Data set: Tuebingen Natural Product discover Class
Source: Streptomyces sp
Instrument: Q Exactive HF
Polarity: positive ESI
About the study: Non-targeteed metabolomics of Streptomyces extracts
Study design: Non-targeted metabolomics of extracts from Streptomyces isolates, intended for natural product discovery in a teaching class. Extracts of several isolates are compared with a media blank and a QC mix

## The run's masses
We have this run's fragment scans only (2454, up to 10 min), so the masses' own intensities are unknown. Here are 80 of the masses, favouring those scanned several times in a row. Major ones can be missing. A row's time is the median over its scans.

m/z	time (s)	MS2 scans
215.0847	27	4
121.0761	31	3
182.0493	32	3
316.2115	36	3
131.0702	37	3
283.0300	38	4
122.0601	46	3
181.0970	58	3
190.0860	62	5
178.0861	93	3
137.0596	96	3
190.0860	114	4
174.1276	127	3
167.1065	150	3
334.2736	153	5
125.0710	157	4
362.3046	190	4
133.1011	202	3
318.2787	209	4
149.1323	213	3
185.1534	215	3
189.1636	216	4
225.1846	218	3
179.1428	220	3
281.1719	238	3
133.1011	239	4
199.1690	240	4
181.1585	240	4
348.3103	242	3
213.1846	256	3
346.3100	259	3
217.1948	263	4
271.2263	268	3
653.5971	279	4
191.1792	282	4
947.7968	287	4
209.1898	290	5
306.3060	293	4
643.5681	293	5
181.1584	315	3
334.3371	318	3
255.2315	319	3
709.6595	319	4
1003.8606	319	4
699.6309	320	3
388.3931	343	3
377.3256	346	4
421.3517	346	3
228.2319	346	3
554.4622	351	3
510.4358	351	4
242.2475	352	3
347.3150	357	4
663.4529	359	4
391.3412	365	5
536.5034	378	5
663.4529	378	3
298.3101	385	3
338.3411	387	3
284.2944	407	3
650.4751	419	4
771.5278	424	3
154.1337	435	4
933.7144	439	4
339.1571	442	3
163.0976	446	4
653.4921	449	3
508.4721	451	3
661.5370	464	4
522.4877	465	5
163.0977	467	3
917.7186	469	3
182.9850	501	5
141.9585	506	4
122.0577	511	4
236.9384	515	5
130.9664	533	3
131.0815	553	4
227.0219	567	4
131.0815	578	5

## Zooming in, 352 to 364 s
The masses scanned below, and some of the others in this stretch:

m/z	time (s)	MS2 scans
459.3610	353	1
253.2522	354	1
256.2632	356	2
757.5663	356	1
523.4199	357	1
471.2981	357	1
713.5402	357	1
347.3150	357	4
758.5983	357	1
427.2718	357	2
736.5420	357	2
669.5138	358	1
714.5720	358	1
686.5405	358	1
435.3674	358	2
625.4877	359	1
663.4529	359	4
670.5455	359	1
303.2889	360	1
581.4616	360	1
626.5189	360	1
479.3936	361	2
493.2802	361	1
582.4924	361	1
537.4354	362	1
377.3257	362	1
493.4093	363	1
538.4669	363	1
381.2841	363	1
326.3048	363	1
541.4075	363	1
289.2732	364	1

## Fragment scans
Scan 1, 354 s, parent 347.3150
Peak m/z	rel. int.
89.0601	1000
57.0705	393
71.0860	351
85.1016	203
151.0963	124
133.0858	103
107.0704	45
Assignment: [M+H]+ of C20H42O4; probably 2-[2-(2-tetradecoxyethoxy)ethoxy]ethanol, CCCCCCCCCCCCCCOCCOCCOCCO or a near isomer. Confidence 0.71. Likely class: Organooxygen compounds.
Fragment ions:
- 57.0705 C4H9+
- 71.0860 C5H11+
- 85.1016 C6H13+
- 107.0704 C4H11O3+
- 151.0963 C6H15O4+ (loss of C14H28)

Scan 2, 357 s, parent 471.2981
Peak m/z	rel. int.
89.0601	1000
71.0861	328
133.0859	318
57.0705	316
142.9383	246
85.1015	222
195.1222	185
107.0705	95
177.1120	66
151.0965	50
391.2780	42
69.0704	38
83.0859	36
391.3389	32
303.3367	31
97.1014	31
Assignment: C22H47O8S+; most likely C22H46O8S as [M+H]+. No structure assigned. Confidence 0.80.
Candidates for C22H46O8S [M+H]+, with the chance of each:
- CCCCCCCCCCCCCCOCCOCCOCCOCCOS(=O)(=O)O: 0.49
- something else: 0.51
Fragment ions:
- 57.0705 C4H9+
- 71.0861 C5H11+
- 85.1015 C6H13+
- 89.0601 C4H9O2+
- 107.0705 C4H11O3+
- 133.0859 C6H13O3+
- 151.0965 C6H15O4+
- 177.1120 C8H17O4+
- 195.1222 C8H19O5+

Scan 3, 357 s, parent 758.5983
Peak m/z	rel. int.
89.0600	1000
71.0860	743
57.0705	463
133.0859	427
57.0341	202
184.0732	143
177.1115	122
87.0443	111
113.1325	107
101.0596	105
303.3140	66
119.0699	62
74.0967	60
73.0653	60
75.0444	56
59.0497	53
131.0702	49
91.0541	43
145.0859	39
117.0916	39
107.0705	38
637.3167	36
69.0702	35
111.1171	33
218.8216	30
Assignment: Best ion formula, uncertain: C39H84NO12+. Confidence 0.56.
Candidates for C39H80O12 [M+NH4]+, with the chance of each:
- CCCCCCCCCCCCCCCCCOCCOCCOCCOCCOCCOCCOCCOCCOCCOCCOCCO: 0.41
- CCCCCCCCCCCCCOCCOCCOCCOCCOCCOCCOCCOCCOCCOCCOCCOCCCC: 0.04
- something else: 0.55
Fragment ions:
- 57.0341 C3H5O+
- 57.0705 C4H9+
- 59.0497 C3H7O+
- 71.0860 C5H11+
- 73.0653 C4H9O+
- 75.0444 C3H7O2+
- 87.0443 C4H7O2+
- 89.0600 C4H9O2+
- 91.0541 C7H7+
- 101.0596 C5H9O2+
- 113.1325 C8H17+
- 119.0699 C5H11O3+
- 131.0702 C6H11O3+
- 133.0859 C6H13O3+

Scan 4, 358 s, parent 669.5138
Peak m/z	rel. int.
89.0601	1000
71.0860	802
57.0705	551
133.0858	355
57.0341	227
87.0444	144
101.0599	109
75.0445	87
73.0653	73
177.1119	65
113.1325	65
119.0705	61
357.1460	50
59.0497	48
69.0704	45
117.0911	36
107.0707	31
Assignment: Ion formula C35H73O11+; adduct and structure open. Confidence 0.98.
Fragment ions:
- 57.0341 C3H5O+
- 57.0705 C4H9+
- 59.0497 C3H7O+
- 69.0704 C5H9+
- 71.0860 C5H11+
- 73.0653 C4H9O+
- 75.0445 C3H7O2+
- 87.0444 C4H7O2+
- 89.0601 C4H9O2+
- 101.0599 C5H9O2+
- 113.1325 C8H17+
- 119.0705 C5H11O3+
- 133.0858 C6H13O3+
- 177.1119 C8H17O4+

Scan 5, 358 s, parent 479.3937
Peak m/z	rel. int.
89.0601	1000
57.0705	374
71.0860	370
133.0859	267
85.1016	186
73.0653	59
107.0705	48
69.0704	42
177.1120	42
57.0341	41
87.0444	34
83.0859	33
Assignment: Tentatively 3,6,9,12,15,18-Hexaoxadotriacontan-1-ol, CCCCCCCCCCCCCCOCCOCCOCCOCCOCCOCCO or a related isomer (C26H54O7, [M+H]+). Confidence 0.67.
Fragment ions:
- 57.0341 C3H5O+
- 57.0705 C4H9+
- 69.0704 C5H9+
- 71.0860 C5H11+
- 73.0653 C4H9O+
- 85.1016 C6H13+
- 107.0705 C4H11O3+

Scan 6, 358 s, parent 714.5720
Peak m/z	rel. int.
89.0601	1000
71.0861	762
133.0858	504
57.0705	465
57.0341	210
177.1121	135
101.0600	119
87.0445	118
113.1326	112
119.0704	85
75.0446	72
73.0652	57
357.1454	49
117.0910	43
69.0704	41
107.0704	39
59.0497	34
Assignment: Tentatively CCCCCCCCCCCCCCCCCOCCOCCOCCOCCOCCOCCOCCOCCOCCOCCO or a related isomer (C37H76O11, [M+NH4]+). Confidence 0.52.
Fragment ions:
- 57.0341 C3H5O+
- 57.0705 C4H9+
- 69.0704 C5H9+
- 71.0861 C5H11+
- 73.0652 C4H9O+
- 75.0446 C3H7O2+
- 87.0445 C4H7O2+
- 101.0600 C5H9O2+
- 113.1326 C8H17+
- 117.0910 C6H13O2+
- 119.0704 C5H11O3+

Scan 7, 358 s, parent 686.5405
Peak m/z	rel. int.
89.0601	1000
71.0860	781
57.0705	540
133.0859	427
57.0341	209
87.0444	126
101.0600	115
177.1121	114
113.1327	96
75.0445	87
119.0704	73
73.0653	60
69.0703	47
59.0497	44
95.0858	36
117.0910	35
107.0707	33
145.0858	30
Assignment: Tentatively CCCCCCCCCCCCCCCOCCOCCOCCOCCOCCOCCOCCOCCOCCOCCO or a related isomer (C35H72O11, [M+NH4]+). Confidence 0.52.
Candidates for C35H72O11 [M+NH4]+, with the chance of each:
- CCCCCCCCCCCCCCCOCCOCCOCCOCCOCCOCCOCCOCCOCCOCCO: 0.40
- something else: 0.60
Fragment ions:
- 57.0341 C3H5O+
- 57.0705 C4H9+
- 59.0497 C3H7O+
- 69.0703 C5H9+
- 71.0860 C5H11+
- 73.0653 C4H9O+
- 75.0445 C3H7O2+
- 87.0444 C4H7O2+
- 89.0601 C4H9O2+
- 101.0600 C5H9O2+
- 113.1327 C8H17+
- 119.0704 C5H11O3+
- 133.0859 C6H13O3+
- 177.1121 C8H17O4+

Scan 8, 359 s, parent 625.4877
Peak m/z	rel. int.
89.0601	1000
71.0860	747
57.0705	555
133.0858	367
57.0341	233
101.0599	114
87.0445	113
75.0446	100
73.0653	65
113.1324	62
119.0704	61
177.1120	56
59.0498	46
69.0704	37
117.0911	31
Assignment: Ion formula C33H69O10+; adduct and structure open. Confidence 0.92. Likely class: Glycerolipids.
Fragment ions:
- 57.0341 C3H5O+
- 57.0705 C4H9+
- 59.0498 C3H7O+
- 71.0860 C5H11+
- 73.0653 C4H9O+
- 75.0446 C3H7O2+
- 87.0445 C4H7O2+
- 89.0601 C4H9O2+
- 101.0599 C5H9O2+
- 113.1324 C8H17+
- 119.0704 C5H11O3+
- 133.0858 C6H13O3+
- 177.1120 C8H17O4+

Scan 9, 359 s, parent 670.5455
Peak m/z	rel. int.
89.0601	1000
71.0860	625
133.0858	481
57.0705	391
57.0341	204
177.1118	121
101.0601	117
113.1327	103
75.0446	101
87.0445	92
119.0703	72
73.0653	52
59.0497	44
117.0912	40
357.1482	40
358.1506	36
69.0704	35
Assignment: Tentatively CCCCCCCCCCCCCCCCCOCCOCCOCCOCCOCCOCCOCCOCCOCCO or a related isomer (C35H72O10, [M+NH4]+). Confidence 0.52.
Fragment ions:
- 57.0341 C3H5O+
- 57.0705 C4H9+
- 59.0497 C3H7O+
- 71.0860 C5H11+
- 73.0653 C4H9O+
- 75.0446 C3H7O2+
- 87.0445 C4H7O2+
- 101.0601 C5H9O2+
- 113.1327 C8H17+
- 117.0912 C6H13O2+
- 119.0703 C5H11O3+

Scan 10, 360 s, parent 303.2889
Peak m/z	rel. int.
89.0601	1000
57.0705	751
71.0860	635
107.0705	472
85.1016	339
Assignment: Tentatively 2-(2-tetradecoxyethoxy)ethanol, CCCCCCCCCCCCCCOCCOCCO or a related isomer (C18H38O3, [M+H]+). Confidence 0.57.
Fragment ions:
- 57.0705 C4H9+
- 71.0860 C5H11+
- 85.1016 C6H13+
- 107.0705 C4H11O3+ (loss of C14H28)

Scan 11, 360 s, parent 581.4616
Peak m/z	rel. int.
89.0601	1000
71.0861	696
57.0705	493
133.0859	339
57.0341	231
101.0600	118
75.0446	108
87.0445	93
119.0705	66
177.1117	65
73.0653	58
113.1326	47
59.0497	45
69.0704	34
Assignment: Ion formula C31H65O9+; adduct and structure open. Confidence 1.00.
Fragment ions:
- 57.0341 C3H5O+
- 57.0705 C4H9+
- 59.0497 C3H7O+
- 71.0861 C5H11+
- 73.0653 C4H9O+
- 75.0446 C3H7O2+
- 87.0445 C4H7O2+
- 101.0600 C5H9O2+
- 113.1326 C8H17+
- 119.0705 C5H11O3+

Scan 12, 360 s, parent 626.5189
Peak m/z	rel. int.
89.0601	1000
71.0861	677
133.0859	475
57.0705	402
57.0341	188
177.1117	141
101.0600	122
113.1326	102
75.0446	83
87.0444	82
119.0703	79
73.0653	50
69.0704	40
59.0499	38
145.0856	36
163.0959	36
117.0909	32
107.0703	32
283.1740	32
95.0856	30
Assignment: Tentatively CCCCCCCCCCCCCCCCCOCCOCCOCCOCCOCCOCCOCCOCCO or a related isomer (C33H68O9, [M+NH4]+). Confidence 0.52.
Fragment ions:
- 57.0341 C3H5O+
- 57.0705 C4H9+
- 69.0704 C5H9+
- 71.0861 C5H11+
- 73.0653 C4H9O+
- 75.0446 C3H7O2+
- 87.0444 C4H7O2+
- 101.0600 C5H9O2+
- 113.1326 C8H17+
- 119.0703 C5H11O3+

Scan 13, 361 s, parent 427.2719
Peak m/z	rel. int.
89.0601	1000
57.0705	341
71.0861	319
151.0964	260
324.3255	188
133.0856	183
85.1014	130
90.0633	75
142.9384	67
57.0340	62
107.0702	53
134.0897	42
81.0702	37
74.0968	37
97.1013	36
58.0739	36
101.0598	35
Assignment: [M+H]+ of C20H42O7S; probably 2-[2-(2-tetradecoxyethoxy)ethoxy]ethyl hydrogen sulfate, CCCCCCCCCCCCCCOCCOCCOCCOS(=O)(=O)O or a near isomer. Confidence 0.73.
Fragment ions:
- 57.0340 C3H5O+
- 57.0705 C4H9+
- 71.0861 C5H11+
- 85.1014 C6H13+
- 89.0601 C4H9O2+
- 107.0702 C4H11O3+
- 133.0856 C6H13O3+
- 151.0964 C6H15O4+

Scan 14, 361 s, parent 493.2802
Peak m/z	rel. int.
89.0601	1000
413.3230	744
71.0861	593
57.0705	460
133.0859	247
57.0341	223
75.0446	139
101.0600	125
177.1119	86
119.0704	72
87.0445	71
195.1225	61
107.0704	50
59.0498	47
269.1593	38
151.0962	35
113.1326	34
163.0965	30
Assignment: Comes out with scan 2, and together they fit one molecule, C22H46O8S, as [M+H]+ there and [M+Na]+ here. So this ion is probably C22H46NaO8S+.
Fragment ions:
- 57.0341 C3H5O+
- 57.0705 C4H9+
- 59.0498 C3H7O+
- 71.0861 C5H11+
- 75.0446 C3H7O2+
- 87.0445 C4H7O2+
- 89.0601 C4H9O2+
- 101.0600 C5H9O2+
- 107.0704 C4H11O3+
- 119.0704 C5H11O3+
- 133.0859 C6H13O3+
- 177.1119 C8H17O4+
- 195.1225 C8H19O5+

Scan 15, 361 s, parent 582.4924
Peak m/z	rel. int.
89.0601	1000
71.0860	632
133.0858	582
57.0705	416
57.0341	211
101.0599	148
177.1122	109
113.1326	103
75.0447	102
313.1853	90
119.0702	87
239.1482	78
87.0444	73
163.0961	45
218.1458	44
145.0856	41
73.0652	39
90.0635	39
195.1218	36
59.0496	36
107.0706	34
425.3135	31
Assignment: Tentatively CCCCCCCCCCCCCCCCCOCCOCCOCCOCCOCCOCCOCCO or a related isomer (C31H64O8, [M+NH4]+). Confidence 0.51.
Fragment ions:
- 57.0341 C3H5O+
- 57.0705 C4H9+
- 71.0860 C5H11+
- 75.0447 C3H7O2+
- 87.0444 C4H7O2+
- 101.0599 C5H9O2+
- 113.1326 C8H17+
- 119.0702 C5H11O3+
- 145.0856 C7H13O3+
- 163.0961 C7H15O4+

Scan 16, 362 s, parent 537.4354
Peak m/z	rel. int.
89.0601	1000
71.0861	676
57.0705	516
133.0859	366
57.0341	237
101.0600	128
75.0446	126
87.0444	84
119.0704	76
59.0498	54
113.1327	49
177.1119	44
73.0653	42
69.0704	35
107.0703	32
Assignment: Ion formula C29H61O8+; adduct and structure open. Confidence 1.00. Likely class: Organooxygen compounds.
Fragment ions:
- 57.0341 C3H5O+
- 57.0705 C4H9+
- 59.0498 C3H7O+
- 71.0861 C5H11+
- 73.0653 C4H9O+
- 75.0446 C3H7O2+
- 87.0444 C4H7O2+
- 101.0600 C5H9O2+
- 113.1327 C8H17+
- 119.0704 C5H11O3+

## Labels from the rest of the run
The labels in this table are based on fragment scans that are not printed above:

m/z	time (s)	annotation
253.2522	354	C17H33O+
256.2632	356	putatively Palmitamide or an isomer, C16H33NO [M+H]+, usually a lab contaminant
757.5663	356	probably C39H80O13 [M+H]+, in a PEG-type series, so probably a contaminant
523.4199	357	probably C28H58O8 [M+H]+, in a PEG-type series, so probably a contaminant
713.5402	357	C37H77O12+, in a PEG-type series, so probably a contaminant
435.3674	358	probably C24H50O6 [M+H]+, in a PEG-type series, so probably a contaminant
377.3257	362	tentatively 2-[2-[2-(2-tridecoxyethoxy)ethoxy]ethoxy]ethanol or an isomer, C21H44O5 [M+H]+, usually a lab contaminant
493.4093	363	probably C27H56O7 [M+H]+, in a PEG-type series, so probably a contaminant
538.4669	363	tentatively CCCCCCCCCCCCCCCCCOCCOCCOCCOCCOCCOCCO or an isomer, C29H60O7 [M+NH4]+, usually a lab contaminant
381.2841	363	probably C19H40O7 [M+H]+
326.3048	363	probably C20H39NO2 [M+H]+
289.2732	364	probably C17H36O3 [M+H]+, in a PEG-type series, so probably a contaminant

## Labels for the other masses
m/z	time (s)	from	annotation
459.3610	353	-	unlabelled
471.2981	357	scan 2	probably C22H46O8S [M+H]+
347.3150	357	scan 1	likely 2-[2-(2-tetradecoxyethoxy)ethoxy]ethanol or an isomer, C20H42O4 [M+H]+, usually a lab contaminant
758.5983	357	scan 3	tentatively C39H84NO12+, in a PEG-type series, so probably a contaminant
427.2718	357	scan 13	likely 2-[2-(2-tetradecoxyethoxy)ethoxy]ethyl hydrogen sulfate or an isomer, C20H42O7S [M+H]+, usually a lab contaminant
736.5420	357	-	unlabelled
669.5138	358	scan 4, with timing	probably [M+H]+ of the molecule that gives 686.5405 (C35H72O11), usually a lab contaminant
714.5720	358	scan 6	tentatively CCCCCCCCCCCCCCCCCOCCOCCOCCOCCOCCOCCOCCOCCOCCOCCO or an isomer, C37H76O11 [M+NH4]+, usually a lab contaminant
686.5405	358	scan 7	tentatively CCCCCCCCCCCCCCCOCCOCCOCCOCCOCCOCCOCCOCCOCCOCCO or an isomer, C35H72O11 [M+NH4]+, usually a lab contaminant
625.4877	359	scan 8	C33H69O10+, in a PEG-type series, so probably a contaminant
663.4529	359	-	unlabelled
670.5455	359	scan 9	tentatively CCCCCCCCCCCCCCCCCOCCOCCOCCOCCOCCOCCOCCOCCOCCO or an isomer, C35H72O10 [M+NH4]+, usually a lab contaminant
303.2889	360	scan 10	tentatively 2-(2-tetradecoxyethoxy)ethanol or an isomer, C18H38O3 [M+H]+, usually a lab contaminant
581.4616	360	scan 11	C31H65O9+, in a PEG-type series, so probably a contaminant
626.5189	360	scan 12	tentatively CCCCCCCCCCCCCCCCCOCCOCCOCCOCCOCCOCCOCCOCCO or an isomer, C33H68O9 [M+NH4]+, usually a lab contaminant
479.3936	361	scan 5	tentatively 3,6,9,12,15,18-Hexaoxadotriacontan-1-ol or an isomer, C26H54O7 [M+H]+, usually a lab contaminant
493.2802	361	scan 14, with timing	probably [M+Na]+ of the molecule that gives 471.2981 (C22H46O8S)
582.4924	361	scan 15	tentatively CCCCCCCCCCCCCCCCCOCCOCCOCCOCCOCCOCCOCCO or an isomer, C31H64O8 [M+NH4]+, usually a lab contaminant
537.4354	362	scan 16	C29H61O8+, in a PEG-type series, so probably a contaminant
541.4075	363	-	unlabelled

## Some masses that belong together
- At 357 s, 2 masses probably come from one molecule, C22H46O8S: 471.2981 [M+H]+ and 493.2802 [M+Na]+.
- At 358 s, 2 masses probably come from one molecule, tentatively CCCCCCCCCCCCCCCOCCOCCOCCOCCOCCOCCOCCOCCOCCOCCO or an isomer (C35H72O11), usually a lab contaminant: 686.5405 [M+NH4]+ and 669.5138 [M+H]+.